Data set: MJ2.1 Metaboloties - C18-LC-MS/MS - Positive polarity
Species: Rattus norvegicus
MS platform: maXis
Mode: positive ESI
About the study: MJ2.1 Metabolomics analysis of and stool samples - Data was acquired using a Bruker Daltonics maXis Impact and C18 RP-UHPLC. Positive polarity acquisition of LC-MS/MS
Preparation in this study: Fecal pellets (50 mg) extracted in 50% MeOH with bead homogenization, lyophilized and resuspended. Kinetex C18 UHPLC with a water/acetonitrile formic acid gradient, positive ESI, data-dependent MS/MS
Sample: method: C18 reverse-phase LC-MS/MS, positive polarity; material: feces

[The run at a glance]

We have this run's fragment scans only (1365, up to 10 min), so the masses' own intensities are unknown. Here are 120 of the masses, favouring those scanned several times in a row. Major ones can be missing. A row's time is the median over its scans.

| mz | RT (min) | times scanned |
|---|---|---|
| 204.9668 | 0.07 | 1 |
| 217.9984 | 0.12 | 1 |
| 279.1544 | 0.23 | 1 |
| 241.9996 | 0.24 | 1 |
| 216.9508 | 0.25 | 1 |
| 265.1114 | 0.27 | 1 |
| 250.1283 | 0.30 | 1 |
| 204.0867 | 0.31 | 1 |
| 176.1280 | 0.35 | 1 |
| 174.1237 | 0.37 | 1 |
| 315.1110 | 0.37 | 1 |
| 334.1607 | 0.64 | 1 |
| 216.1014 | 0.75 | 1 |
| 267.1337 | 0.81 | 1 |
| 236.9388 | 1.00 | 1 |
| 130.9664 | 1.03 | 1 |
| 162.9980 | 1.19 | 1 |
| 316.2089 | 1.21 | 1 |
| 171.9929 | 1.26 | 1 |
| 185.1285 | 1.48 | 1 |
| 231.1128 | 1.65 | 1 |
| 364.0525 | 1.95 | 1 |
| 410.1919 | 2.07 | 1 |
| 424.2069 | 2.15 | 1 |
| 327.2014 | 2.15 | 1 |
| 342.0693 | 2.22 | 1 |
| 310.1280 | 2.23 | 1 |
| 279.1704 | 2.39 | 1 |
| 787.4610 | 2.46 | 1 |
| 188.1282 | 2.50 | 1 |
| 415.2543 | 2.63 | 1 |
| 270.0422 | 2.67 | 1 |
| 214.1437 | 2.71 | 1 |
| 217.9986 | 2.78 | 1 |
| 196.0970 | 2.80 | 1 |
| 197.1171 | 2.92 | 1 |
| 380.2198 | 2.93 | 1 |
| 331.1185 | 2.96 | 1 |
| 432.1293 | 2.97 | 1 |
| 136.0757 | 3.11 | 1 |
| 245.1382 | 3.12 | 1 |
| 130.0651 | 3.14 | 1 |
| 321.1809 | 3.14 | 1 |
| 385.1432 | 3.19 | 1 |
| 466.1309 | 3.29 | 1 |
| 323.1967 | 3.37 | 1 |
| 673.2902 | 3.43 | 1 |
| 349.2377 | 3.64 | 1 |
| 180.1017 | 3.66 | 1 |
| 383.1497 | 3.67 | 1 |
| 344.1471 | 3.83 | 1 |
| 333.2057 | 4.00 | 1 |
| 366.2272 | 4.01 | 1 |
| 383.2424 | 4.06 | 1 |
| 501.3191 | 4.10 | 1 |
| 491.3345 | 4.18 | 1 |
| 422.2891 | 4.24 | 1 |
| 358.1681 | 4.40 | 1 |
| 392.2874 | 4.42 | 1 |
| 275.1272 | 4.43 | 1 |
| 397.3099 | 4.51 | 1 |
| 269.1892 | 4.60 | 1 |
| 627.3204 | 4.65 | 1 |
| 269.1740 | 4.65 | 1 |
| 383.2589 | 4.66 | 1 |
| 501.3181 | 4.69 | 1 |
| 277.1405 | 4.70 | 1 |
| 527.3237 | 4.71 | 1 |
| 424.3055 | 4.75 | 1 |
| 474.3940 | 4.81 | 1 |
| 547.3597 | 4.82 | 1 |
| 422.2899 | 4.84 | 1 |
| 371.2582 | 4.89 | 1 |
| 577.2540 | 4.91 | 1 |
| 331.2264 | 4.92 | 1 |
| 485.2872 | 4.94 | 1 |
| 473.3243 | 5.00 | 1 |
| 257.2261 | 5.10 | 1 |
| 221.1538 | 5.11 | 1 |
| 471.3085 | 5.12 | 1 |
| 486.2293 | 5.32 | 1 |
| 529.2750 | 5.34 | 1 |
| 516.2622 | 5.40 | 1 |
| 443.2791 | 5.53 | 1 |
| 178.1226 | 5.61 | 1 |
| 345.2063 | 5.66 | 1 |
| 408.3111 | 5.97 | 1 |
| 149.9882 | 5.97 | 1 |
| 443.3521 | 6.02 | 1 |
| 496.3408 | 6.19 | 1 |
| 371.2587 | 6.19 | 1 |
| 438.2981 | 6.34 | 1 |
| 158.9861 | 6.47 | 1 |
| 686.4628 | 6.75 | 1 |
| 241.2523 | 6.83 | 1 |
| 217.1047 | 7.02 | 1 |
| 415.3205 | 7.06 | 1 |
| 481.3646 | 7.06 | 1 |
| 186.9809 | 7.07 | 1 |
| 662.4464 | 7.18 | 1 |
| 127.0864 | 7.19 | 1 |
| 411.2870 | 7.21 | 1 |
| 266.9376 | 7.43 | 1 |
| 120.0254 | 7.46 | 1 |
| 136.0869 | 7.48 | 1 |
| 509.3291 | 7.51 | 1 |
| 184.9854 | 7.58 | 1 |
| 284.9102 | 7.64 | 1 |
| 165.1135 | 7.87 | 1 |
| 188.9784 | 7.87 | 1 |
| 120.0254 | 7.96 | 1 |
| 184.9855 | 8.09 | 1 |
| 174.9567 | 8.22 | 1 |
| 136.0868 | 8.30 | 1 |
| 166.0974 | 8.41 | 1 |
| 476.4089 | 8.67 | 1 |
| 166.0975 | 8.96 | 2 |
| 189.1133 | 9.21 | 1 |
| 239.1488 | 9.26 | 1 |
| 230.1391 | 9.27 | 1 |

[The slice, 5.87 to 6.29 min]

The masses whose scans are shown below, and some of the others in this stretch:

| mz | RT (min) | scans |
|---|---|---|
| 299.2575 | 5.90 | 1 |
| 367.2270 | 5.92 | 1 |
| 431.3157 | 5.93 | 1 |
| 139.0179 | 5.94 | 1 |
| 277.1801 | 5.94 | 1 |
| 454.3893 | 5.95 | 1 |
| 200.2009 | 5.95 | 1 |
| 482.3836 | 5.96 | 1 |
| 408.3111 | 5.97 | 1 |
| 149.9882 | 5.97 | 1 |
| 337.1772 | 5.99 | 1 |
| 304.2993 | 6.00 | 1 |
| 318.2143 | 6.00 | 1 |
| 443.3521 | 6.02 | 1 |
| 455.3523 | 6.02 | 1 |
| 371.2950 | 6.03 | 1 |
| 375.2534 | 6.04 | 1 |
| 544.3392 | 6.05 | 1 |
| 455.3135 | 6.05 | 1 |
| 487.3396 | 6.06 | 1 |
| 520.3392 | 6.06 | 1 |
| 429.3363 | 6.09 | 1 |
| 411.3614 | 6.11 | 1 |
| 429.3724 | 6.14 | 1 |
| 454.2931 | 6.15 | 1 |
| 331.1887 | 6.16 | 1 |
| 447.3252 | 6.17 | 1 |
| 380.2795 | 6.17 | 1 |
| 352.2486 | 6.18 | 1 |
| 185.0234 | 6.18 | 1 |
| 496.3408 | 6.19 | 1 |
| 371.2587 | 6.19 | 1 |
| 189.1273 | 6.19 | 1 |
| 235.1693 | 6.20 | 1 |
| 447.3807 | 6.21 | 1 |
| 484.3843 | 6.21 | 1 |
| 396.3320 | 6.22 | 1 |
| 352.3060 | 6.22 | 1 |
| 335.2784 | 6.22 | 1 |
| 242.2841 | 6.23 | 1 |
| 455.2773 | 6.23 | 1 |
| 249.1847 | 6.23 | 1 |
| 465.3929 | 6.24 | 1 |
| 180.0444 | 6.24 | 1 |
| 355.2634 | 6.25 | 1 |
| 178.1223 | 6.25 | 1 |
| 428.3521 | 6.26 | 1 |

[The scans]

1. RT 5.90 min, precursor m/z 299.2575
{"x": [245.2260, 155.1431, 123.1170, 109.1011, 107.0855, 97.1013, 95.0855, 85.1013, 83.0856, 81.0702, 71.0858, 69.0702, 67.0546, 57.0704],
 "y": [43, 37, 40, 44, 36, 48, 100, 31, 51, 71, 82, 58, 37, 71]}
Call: Ion C18H35O3+, likely [M+H]+ of C18H34O3; structure open. (p = 0.83).
Peaks:
  245.2260: C18H29+ (loss of 3 H2O)
  155.1431: C10H19O+
  123.1170: C9H15+
  109.1011: C8H13+
  107.0855: C8H11+
  97.1013: C7H13+
  95.0855: C7H11+
  85.1013: C6H13+
  83.0856: C6H11+
  81.0702: C6H9+
  71.0858: C5H11+
  69.0702: C5H9+
  67.0546: C5H7+
  57.0704: C4H9+
Possible structures for C18H34O3 [M+H]+ (probability):
  9-Oxooctadecanoic acid, CCCCCCCCCC(=O)CCCCCCCC(=O)O (0.46)
  10-Oxooctadecanoic acid, CCCCCCCCC(=O)CCCCCCCCC(=O)O (0.05)
  FA 18:1+1O, CCCCCCCCC1OC1CCCCCCCC(=O)O (0.04)
  not listed (0.45)

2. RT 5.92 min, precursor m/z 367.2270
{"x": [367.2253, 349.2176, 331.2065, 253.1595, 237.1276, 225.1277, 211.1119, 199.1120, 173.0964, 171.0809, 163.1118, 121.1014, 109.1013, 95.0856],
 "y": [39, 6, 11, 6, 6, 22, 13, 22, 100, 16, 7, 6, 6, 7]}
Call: Composition C24H31O3+; not identified further. (p = 1.00).
Peaks:
  367.2253: precursor
  349.2176: C24H29O2+ (loss of H2O)
  331.2065: C24H27O+ (loss of 2 H2O)
  253.1595: C18H21O+
  237.1276: C17H17O+
  225.1277: C16H17O+
  211.1119: C15H15O+
  199.1120: C14H15O+
  173.0964: C12H13O+
  171.0809: C12H11O+
  163.1118: C11H15O+
  121.1014: C9H13+
  109.1013: C8H13+
  95.0856: C7H11+

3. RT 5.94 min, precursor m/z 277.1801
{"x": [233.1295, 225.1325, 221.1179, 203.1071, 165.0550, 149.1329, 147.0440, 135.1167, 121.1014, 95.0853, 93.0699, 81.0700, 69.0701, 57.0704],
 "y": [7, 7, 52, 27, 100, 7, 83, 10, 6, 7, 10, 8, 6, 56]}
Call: Composition C17H25O3+; not identified further. (p = 1.00).
Peaks:
  221.1179: C13H17O3+ (loss of C4H8)
  203.1071: C13H15O2+ (loss of C4H10O)
  165.0550: C9H9O3+
  149.1329: C11H17+
  147.0440: C9H7O2+
  135.1167: C10H15+
  121.1014: C9H13+
  95.0853: C7H11+
  93.0699: C7H9+
  81.0700: C6H9+
  69.0701: C5H9+
  57.0704: C4H9+

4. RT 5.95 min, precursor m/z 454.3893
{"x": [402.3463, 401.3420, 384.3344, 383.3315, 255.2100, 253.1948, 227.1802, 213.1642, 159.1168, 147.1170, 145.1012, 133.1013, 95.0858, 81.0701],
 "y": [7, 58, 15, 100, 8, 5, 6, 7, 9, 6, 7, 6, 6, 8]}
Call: 5beta-cholestane-3alpha,7alpha,12alpha,26-tetrol, CC(CO)CCCC(C)C1CCC2C3C(O)CC4CC(O)CCC4(C)C3CC(O)C12C or a close isomer (C27H48O4, [M+NH4]+). (p = 0.93).
Peaks:
  401.3420: C27H45O2+ (loss of 2 H2O + NH3)
  383.3315: C27H43O+
  227.1802: C17H23+
  213.1642: C16H21+
  159.1168: C12H15+
  147.1170: C11H15+
  145.1012: C11H13+
  133.1013: C10H13+
  95.0858: C7H11+
  81.0701: C6H9+
Possible structures for C27H48O4 [M+NH4]+ (probability):
  5beta-cholestane-3alpha,7alpha,12alpha,26-tetrol, CC(CO)CCCC(C)C1CCC2C3C(O)CC4CC(O)CCC4(C)C3CC(O)C12C (0.42)
  5beta-Cholestane-3alpha,7alpha,12alpha,23-tetrol, CC(C)CC(O)CC(C)C1CCC2C3C(O)CC4CC(O)CCC4(C)C3CC(O)C12C (0.05)
  Cholestane-3,7,12,25-tetrol, CC(CCCC(C)(C)O)C1CCC2C3C(O)CC4CC(O)CCC4(C)C3CC(O)C12C (0.04)
  5alpha-Cholestane-3alpha,7alpha,16alpha,26-tetrol, CC(CO)CCCC(C)C1C(O)CC2C3C(O)CC4CC(O)CCC4(C)C3CCC21C (0.04)
  5beta-cholestane-3alpha,7alpha,12alpha,24-tetrol, CC(C)C(O)CCC(C)C1CCC2C3C(O)CC4CC(O)CCC4(C)C3CC(O)C12C (0.03)
  not listed (0.42)

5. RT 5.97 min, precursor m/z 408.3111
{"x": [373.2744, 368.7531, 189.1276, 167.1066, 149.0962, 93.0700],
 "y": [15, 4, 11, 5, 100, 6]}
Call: Composition C24H42NO4+; not identified further. (p = 1.00).
Peaks:
  373.2744: C24H37O3+ (loss of H2O + NH3)
  189.1276: C13H17O+
  167.1066: C10H15O2+
  149.0962: C10H13O+
  93.0700: C7H9+

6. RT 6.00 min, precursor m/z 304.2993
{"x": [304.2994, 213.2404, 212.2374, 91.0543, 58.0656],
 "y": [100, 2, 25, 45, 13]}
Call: Benzododecinium, CCCCCCCCCCCC[N+](C)(C)Cc1ccccc1 or a close isomer (C21H38N, [M]+). (p = 0.97).
Peaks:
  304.2994: precursor
  212.2374: C14H30N+ (loss of C7H8)
  91.0543: C7H7+
  58.0656: C3H8N+

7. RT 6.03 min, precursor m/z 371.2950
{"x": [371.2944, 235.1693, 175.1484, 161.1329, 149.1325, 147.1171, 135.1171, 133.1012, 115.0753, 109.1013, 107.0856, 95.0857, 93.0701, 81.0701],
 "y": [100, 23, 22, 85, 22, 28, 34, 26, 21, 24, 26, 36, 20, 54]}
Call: Composition C25H39O2+; not identified further. (p = 1.00).
Peaks:
  371.2944: precursor
  235.1693: C15H23O2+
  175.1484: C13H19+
  161.1329: C12H17+
  149.1325: C11H17+
  147.1171: C11H15+
  135.1171: C10H15+
  133.1012: C10H13+
  115.0753: C6H11O2+
  109.1013: C8H13+
  107.0856: C8H11+
  95.0857: C7H11+
  93.0701: C7H9+
  81.0701: C6H9+

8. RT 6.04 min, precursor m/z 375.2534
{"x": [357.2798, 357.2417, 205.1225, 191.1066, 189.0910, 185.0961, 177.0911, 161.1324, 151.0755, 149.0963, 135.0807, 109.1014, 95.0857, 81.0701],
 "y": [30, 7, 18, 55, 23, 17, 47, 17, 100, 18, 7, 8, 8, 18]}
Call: Composition C23H35O4+; not identified further. (p = 1.00).
Peaks:
  357.2417: C23H33O3+ (loss of H2O)
  205.1225: C13H17O2+
  191.1066: C12H15O2+
  189.0910: C12H13O2+
  185.0961: C13H13O+
  177.0911: C11H13O2+
  161.1324: C12H17+
  151.0755: C9H11O2+
  149.0963: C10H13O+
  135.0807: C9H11O+
  109.1014: C8H13+
  95.0857: C7H11+
  81.0701: C6H9+

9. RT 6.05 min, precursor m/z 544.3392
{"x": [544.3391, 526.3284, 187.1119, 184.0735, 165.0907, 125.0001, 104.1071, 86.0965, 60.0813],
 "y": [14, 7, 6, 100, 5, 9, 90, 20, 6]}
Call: Fragments are those of a lysophosphatidylcholine. Mass fits LPC 20:4, C28H50NO7P, as [M+H]+.
Peaks:
  544.3391: precursor
  526.3284: C28H49NO6P+ (loss of H2O)
  187.1119: C13H15O+
  184.0735: C5H15NO4P+
  165.0907: C10H13O2+
  125.0001: C2H6O4P+
  104.1071: C5H14NO+
  86.0965: C5H12N+
  60.0813: C3H10N+

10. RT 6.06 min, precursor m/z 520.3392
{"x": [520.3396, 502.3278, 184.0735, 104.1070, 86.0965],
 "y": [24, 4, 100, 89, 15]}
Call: lysophosphatidylcholine; LPC 18:2; C26H50NO7P; [M+H]+.
Peaks:
  520.3396: precursor
  502.3278: C26H49NO6P+ (loss of H2O)
  184.0735: C5H15NO4P+
  104.1070: C5H14NO+
  86.0965: C5H12N+

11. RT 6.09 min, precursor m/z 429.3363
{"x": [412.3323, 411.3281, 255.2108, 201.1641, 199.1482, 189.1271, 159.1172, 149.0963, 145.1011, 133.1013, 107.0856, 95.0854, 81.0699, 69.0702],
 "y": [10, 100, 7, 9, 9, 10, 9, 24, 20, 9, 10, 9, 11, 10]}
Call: Composition C28H45O3+; not identified further. (p = 0.91).
Peaks:
  411.3281: C28H43O2+ (loss of H2O)
  255.2108: C19H27+
  201.1641: C15H21+
  199.1482: C15H19+
  189.1271: C13H17O+
  159.1172: C12H15+
  149.0963: C10H13O+
  145.1011: C11H13+
  133.1013: C10H13+
  107.0856: C8H11+
  95.0854: C7H11+
  81.0699: C6H9+
  69.0702: C5H9+

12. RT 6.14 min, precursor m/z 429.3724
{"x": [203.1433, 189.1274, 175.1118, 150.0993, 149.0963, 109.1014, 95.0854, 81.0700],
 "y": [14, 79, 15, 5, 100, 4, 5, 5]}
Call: Composition C29H49O2+; not identified further. (p = 1.00). Class: Prenol lipids.
Peaks:
  203.1433: C14H19O+
  189.1274: C13H17O+
  175.1118: C12H15O+
  149.0963: C10H13O+
  109.1014: C8H13+
  95.0854: C7H11+
  81.0700: C6H9+
Possible structures for C29H48O2 [M+H]+ (probability):
  CC(C)=CCCC(C)CCCC(C)CCCC1(C)CCc2c(C)c(O)c(C)c(C)c2O1 (0.09)
  Cc1cc(C)c2c(c1C)OC(C)(CCCC(C)CCCC(C)CCCC1(C)CO1)CC2 (in silico) (0.06)
  Cc1cc(C)c2c(c1C)OC(C)(CCCC(C)CCCC(C)CCCC(C)C=O)CC2 (in silico) (0.04)
  not listed (0.81)

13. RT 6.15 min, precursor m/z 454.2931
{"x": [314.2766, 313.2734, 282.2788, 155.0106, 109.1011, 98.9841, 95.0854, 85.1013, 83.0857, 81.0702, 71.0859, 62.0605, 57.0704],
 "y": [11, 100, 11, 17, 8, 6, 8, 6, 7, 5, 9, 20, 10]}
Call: Fragments are those of a lysophosphatidylethanolamine. Mass fits LPE 16:0, C21H44NO7P, as [M+H]+.
Peaks:
  313.2734: C19H37O3+
  282.2788: C18H36NO+
  155.0106: C3H8O5P+
  109.1011: C8H13+
  98.9841: H4O4P+
  95.0854: C7H11+
  85.1013: C6H13+
  83.0857: C6H11+
  81.0702: C6H9+
  71.0859: C5H11+
  62.0605: C2H8NO+
  57.0704: C4H9+

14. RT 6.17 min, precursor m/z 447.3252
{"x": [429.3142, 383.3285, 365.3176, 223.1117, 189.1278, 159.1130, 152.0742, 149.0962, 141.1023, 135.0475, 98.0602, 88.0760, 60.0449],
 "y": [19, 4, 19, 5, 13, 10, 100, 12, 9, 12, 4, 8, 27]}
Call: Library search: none. Formula candidates: C23H47N2O4S+, score 0.37. Losses from the precursor: H2O to 429.3142. Fragments with one fitting formula: 159.1130 C7H15N2O2+, 149.0962 C10H13O+, 141.1023 C7H13N2O+, 88.0760 C4H10NO+, 60.0449 C2H6NO+.

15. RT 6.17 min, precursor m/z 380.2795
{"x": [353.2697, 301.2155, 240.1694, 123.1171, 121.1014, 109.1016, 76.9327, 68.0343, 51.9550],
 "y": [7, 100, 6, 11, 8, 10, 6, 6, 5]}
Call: Composition C22H38NO4+; not identified further. (p = 0.96).
Peaks:
  353.2697: C21H37O4+ (loss of HCN)
  301.2155: C20H29O2+
  123.1171: C9H15+
  121.1014: C9H13+
  109.1016: C8H13+

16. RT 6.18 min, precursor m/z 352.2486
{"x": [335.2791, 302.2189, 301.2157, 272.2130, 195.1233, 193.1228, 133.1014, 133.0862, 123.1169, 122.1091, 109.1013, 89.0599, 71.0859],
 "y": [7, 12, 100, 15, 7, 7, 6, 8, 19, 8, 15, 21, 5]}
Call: Tentative composition C20H34NO4+.

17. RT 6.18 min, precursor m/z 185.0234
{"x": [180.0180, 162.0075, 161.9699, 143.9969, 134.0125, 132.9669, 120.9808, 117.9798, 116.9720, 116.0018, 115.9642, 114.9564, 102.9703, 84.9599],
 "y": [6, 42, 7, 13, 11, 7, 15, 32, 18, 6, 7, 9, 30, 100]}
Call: Likely inorganic or metal-containing ion. (p = 0.80)

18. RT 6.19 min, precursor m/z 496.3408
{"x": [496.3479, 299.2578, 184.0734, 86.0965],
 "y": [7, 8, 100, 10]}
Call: Composition C24H51NO7P+; not identified further. (p = 1.00).
Peaks:
  299.2578: C18H35O3+
  184.0734: C5H15NO4P+
  86.0965: C5H12N+

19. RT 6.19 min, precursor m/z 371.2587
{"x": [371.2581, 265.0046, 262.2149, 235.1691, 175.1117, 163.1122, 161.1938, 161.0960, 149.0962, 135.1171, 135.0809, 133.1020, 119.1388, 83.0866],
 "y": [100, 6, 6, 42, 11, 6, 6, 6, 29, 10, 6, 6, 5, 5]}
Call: Tentative composition C24H35O3+. (p = 0.76).
Peaks:
  371.2581: precursor
  235.1691: C15H23O2+
  175.1117: C12H15O+
  163.1122: C11H15O+
  161.0960: C11H13O+
  149.0962: C10H13O+
  135.1171: C10H15+
  135.0809: C9H11O+
  133.1020: C10H13+

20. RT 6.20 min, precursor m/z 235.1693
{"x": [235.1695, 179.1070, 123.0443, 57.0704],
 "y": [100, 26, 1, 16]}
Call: [M+H]+ of C15H22O2, probably 3,5-Ditert-butyl-4-hydroxybenzaldehyde, CC(C)(C)c1cc(C=O)cc(C(C)(C)C)c1O. (p = 0.79).
Peaks:
  235.1695: precursor
  179.1070: C11H15O2+ (loss of C4H8)
  123.0443: C7H7O2+
  57.0704: C4H9+
Possible structures for C15H22O2 [M+H]+ (probability):
  3,5-Ditert-butyl-4-hydroxybenzaldehyde, CC(C)(C)c1cc(C=O)cc(C(C)(C)C)c1O (0.79)
  3,5-Di-tert-butylsalicylaldehyde, CC(C)(C)c1cc(C=O)c(O)c(C(C)(C)C)c1 (0.06)
  not listed (0.15)

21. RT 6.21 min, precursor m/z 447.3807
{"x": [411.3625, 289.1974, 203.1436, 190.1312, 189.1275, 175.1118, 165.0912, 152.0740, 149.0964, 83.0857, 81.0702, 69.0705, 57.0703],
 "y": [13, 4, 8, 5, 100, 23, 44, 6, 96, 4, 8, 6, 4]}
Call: Ion C29H51O3+, likely [M+H]+ of C29H50O3; structure open. (p = 0.95).
Peaks:
  411.3625: C29H47O+ (loss of 2 H2O)
  203.1436: C14H19O+
  189.1275: C13H17O+
  175.1118: C12H15O+
  165.0912: C10H13O2+
  149.0964: C10H13O+
  83.0857: C6H11+
  81.0702: C6H9+
  69.0705: C5H9+
  57.0703: C4H9+
Possible structures for C29H50O3 [M+H]+ (probability):
  13-hydroxy-alpha-tocopherol, Cc1c(C)c2c(c(C)c1O)CCC(C)(CCCC(C)CCCC(C)CCCC(C)CO)O2 (0.07)
  Cc1c(C)c2c(c(C)c1O)CCC(C)(CCCC(C)CCCC(C)CCCC(C)(C)O)O2 (0.05)
  Tocopherylquinone, CC1=C(C)C(=O)C(CCC(C)(O)CCCC(C)CCCC(C)CCCC(C)C)=C(C)C1=O (0.03)
  not listed (0.85)

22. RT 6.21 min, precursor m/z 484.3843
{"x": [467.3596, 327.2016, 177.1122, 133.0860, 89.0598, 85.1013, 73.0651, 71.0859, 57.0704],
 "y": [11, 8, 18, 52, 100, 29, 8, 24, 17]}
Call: [M+NH4]+ of C24H50O8; a weak lead is CCCCCCCCCCOCCOCCOCCOCCOCCOCCOCCO or something close to it. (p = 0.68).
Peaks:
  467.3596: C24H51O8+ (loss of NH3)
  327.2016: C14H31O8+
  177.1122: C8H17O4+
  133.0860: C6H13O3+
  89.0598: C4H9O2+
  85.1013: C6H13+
  73.0651: C4H9O+
  71.0859: C5H11+
  57.0704: C4H9+

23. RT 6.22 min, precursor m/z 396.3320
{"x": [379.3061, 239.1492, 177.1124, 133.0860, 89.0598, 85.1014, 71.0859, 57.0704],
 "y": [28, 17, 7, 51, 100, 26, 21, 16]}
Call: [M+NH4]+ of C20H42O6; a weak lead is 2-[2-[2-[2-(2-decoxyethoxy)ethoxy]ethoxy]ethoxy]ethanol, CCCCCCCCCCOCCOCCOCCOCCOCCO or something close to it. (p = 0.53).
Peaks:
  379.3061: C20H43O6+ (loss of NH3)
  239.1492: C10H23O6+
  177.1124: C8H17O4+
  133.0860: C6H13O3+
  89.0598: C4H9O2+
  85.1014: C6H13+
  71.0859: C5H11+
  57.0704: C4H9+

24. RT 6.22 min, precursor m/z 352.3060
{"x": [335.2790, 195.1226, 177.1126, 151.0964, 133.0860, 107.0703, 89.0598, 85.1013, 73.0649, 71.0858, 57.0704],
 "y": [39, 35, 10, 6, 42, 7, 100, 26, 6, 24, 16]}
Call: Ion C18H42NO5+, likely [M+NH4]+ of C18H38O5; structure open. (p = 0.97). Class: Organooxygen compounds.
Peaks:
  335.2790: C18H39O5+ (loss of NH3)
  195.1226: C8H19O5+
  151.0964: C6H15O4+
  107.0703: C4H11O3+
  85.1013: C6H13+
  73.0649: C4H9O+
  71.0858: C5H11+
  57.0704: C4H9+
Possible structures for C18H38O5 [M+NH4]+ (probability):
  2-[2-[2-(2-decoxyethoxy)ethoxy]ethoxy]ethanol, CCCCCCCCCCOCCOCCOCCOCCO (0.37)
  2-[2-[2-[2-(8-methylnonoxy)ethoxy]ethoxy]ethoxy]ethanol, CC(C)CCCCCCCOCCOCCOCCOCCO (0.05)
  not listed (0.58)

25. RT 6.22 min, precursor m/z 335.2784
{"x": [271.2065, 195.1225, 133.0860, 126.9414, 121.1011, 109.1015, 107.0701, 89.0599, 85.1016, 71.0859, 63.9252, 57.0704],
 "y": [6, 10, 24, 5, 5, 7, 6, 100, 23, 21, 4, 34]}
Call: Elutes with scan 24, and the two masses fit one molecule, C18H38O5, as [M+NH4]+ there and [M+H]+ here. That would make the ion C18H39O5+.
Peaks:
  195.1225: C8H19O5+
  121.1011: C9H13+
  109.1015: C8H13+
  107.0701: C4H11O3+
  85.1016: C6H13+
  71.0859: C5H11+
  57.0704: C4H9+

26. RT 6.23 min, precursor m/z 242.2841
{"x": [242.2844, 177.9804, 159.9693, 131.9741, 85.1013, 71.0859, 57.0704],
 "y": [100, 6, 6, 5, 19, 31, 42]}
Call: Composition C16H36N+; not identified further. (p = 1.00).
Peaks:
  242.2844: precursor
  85.1013: C6H13+
  71.0859: C5H11+
  57.0704: C4H9+

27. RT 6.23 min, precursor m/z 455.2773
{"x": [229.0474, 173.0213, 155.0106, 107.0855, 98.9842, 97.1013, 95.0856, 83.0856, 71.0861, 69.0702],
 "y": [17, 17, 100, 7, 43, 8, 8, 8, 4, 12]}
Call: Composition C21H44O8P+; not identified further. (p = 0.98).
Peaks:
  229.0474: C6H14O7P+
  173.0213: C3H10O6P+
  155.0106: C3H8O5P+
  107.0855: C8H11+
  98.9842: H4O4P+
  97.1013: C7H13+
  95.0856: C7H11+
  83.0856: C6H11+
  71.0861: C5H11+
  69.0702: C5H9+

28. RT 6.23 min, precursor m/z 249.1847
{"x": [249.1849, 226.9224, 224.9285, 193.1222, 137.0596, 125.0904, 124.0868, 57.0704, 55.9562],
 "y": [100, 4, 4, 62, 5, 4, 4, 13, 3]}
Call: [M+H]+ of C16H24O2; best candidate, uncertain: 3',5'-Bis(tert-butyl)-4'-hydroxyacetophenone, CC(=O)c1cc(C(C)(C)C)c(O)c(C(C)(C)C)c1. (p = 0.70).
Peaks:
  249.1849: precursor
  193.1222: C12H17O2+ (loss of C4H8)
  137.0596: C8H9O2+
  57.0704: C4H9+
Possible structures for C16H24O2 [M+H]+ (probability):
  3',5'-Bis(tert-butyl)-4'-hydroxyacetophenone, CC(=O)c1cc(C(C)(C)C)c(O)c(C(C)(C)C)c1 (0.70)
  methyl 3,5-ditert-butylbenzoate, COC(=O)c1cc(C(C)(C)C)cc(C(C)(C)C)c1 (0.06)
  3,5-ditert-butyl-2-methoxybenzaldehyde, COc1c(C=O)cc(C(C)(C)C)cc1C(C)(C)C (0.04)
  not listed (0.20)

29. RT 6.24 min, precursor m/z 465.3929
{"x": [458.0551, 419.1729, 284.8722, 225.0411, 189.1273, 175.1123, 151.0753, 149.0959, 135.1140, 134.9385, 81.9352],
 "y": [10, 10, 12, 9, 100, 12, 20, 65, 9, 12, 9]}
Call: Ion C29H53O4+, likely [M+H]+ of C29H52O4; structure open. (p = 0.73).
Peaks:
  189.1273: C13H17O+
  175.1123: C12H15O+
  151.0753: C9H11O2+
  149.0959: C10H13O+

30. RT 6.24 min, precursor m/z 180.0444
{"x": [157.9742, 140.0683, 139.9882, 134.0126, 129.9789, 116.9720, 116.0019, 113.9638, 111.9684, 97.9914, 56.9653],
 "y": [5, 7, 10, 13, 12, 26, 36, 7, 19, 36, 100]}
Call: Reads as calcium adduct ion (CaC6H10N3O+). (p = 0.52)

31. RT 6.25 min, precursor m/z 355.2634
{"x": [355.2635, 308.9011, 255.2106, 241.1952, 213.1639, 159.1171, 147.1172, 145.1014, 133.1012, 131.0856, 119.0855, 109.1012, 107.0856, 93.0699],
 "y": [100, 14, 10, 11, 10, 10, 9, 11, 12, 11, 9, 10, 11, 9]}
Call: Ion C24H35O2+, likely [M+H-2H2O]+ of C24H38O4; structure open. (p = 0.75).
Peaks:
  355.2635: precursor
  255.2106: C19H27+
  241.1952: C18H25+
  213.1639: C16H21+
  159.1171: C12H15+
  147.1172: C11H15+
  145.1014: C11H13+
  133.1012: C10H13+
  131.0856: C10H11+
  119.0855: C9H11+
  109.1012: C8H13+
  107.0856: C8H11+
  93.0699: C7H9+
Possible structures for C24H38O4 [M+H-2H2O]+ (probability):
  Apocholic acid, CC(CCC(=O)O)C1CCC2=C3CCC4CC(O)CCC4(C)C3CC(O)C21C (0.09)
  CC(CCC(=O)O)=C1CCC2C3C(O)CC4CC(O)CCC4(C)C3CCC12C (0.04)
  not listed (0.87)

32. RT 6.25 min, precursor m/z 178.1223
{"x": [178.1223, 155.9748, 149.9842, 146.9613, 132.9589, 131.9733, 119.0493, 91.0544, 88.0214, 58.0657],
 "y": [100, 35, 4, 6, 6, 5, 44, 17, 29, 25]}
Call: Composition C11H16NO+; not identified further. (p = 1.00).
Peaks:
  178.1223: precursor
  119.0493: C8H7O+ (loss of C3H9N)
  91.0544: C7H7+ (loss of C4H9NO)
  58.0657: C3H8N+
Possible structures for C11H16NO [M]+ (probability):
  trimethyl(phenacyl)azanium, C[N+](C)(C)CC(=O)c1ccccc1 (0.23)
  (3-formylphenyl)methyl-trimethylazanium, C[N+](C)(C)Cc1cccc(C=O)c1 (0.18)
  (2-formylphenyl)methyl-trimethylazanium, C[N+](C)(C)Cc1ccccc1C=O (0.17)
  (4-formylphenyl)methyl-trimethylazanium, C[N+](C)(C)Cc1ccc(C=O)cc1 (0.04)
  not listed (0.38)

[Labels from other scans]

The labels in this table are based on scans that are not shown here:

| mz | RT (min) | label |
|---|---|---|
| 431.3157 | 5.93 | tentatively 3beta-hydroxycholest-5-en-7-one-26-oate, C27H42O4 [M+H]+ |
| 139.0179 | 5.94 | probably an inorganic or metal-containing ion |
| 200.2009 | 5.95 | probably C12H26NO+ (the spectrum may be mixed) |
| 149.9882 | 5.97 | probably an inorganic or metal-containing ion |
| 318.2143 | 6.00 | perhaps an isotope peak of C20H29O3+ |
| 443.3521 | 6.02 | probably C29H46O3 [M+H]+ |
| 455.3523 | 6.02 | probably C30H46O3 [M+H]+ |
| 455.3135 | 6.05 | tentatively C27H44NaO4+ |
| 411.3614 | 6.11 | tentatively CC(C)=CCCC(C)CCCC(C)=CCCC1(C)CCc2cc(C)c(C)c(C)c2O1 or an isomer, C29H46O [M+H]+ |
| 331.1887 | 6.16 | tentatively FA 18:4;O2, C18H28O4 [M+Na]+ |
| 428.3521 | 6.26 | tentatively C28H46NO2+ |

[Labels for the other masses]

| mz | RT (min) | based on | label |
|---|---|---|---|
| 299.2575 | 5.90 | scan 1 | probably C18H34O3 [M+H]+ |
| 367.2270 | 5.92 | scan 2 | C24H31O3+ |
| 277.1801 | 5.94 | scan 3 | C17H25O3+ |
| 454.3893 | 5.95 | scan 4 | 5beta-cholestane-3alpha,7alpha,12alpha,26-tetrol or an isomer, C27H48O4 [M+NH4]+ |
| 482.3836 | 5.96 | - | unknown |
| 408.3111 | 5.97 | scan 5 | C24H42NO4+ |
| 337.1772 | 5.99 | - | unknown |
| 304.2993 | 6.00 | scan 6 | Benzododecinium or an isomer, C21H38N [M]+, usually a lab contaminant |
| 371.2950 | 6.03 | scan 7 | C25H39O2+ |
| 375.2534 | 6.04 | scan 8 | C23H35O4+ |
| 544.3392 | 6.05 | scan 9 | LPC 20:4, C28H50NO7P [M+H]+ |
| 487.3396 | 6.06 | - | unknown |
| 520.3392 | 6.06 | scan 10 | LPC 18:2, C26H50NO7P [M+H]+ |
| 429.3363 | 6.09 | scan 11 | C28H45O3+ |
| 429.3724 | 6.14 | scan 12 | C29H49O2+ |
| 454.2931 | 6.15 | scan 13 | LPE 16:0, C21H44NO7P [M+H]+ |
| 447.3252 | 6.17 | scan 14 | unknown |
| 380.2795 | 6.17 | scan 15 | C22H38NO4+ |
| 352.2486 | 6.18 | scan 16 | tentatively C20H34NO4+ |
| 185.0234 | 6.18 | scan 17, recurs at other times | probably an inorganic or metal-containing ion (perhaps background, or a peak's tail) |
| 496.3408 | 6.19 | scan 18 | C24H51NO7P+ |
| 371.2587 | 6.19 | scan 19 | tentatively C24H35O3+ |
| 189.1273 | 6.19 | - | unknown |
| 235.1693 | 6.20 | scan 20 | likely 3,5-Ditert-butyl-4-hydroxybenzaldehyde, C15H22O2 [M+H]+, usually a lab contaminant |
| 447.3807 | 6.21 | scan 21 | probably C29H50O3 [M+H]+ |
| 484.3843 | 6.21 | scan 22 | tentatively CCCCCCCCCCOCCOCCOCCOCCOCCOCCOCCO or an isomer, C24H50O8 [M+NH4]+, usually a lab contaminant |
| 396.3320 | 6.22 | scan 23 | tentatively 2-[2-[2-[2-(2-decoxyethoxy)ethoxy]ethoxy]ethoxy]ethanol or an isomer, C20H42O6 [M+NH4]+, usually a lab contaminant |
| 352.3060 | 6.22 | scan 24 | probably C18H38O5 [M+NH4]+ |
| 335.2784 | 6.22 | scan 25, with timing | probably [M+H]+ of the molecule that gives 352.3060 (C18H38O5) |
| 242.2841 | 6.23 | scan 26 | C16H36N+ |
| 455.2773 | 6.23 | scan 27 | C21H44O8P+ |
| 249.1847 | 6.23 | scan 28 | tentatively 3',5'-Bis(tert-butyl)-4'-hydroxyacetophenone, C16H24O2 [M+H]+, usually a lab contaminant |
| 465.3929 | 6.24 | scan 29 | probably C29H52O4 [M+H]+ |
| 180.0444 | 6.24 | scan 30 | probably a calcium adduct ion |
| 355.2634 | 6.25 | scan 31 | probably C24H38O4 [M+H-2H2O]+ |
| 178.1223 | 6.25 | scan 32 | C11H16NO+ |

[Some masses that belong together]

- At 6.22 min, 2 masses probably come from one molecule, C18H38O5: 352.3060 [M+NH4]+ and 335.2784 [M+H]+.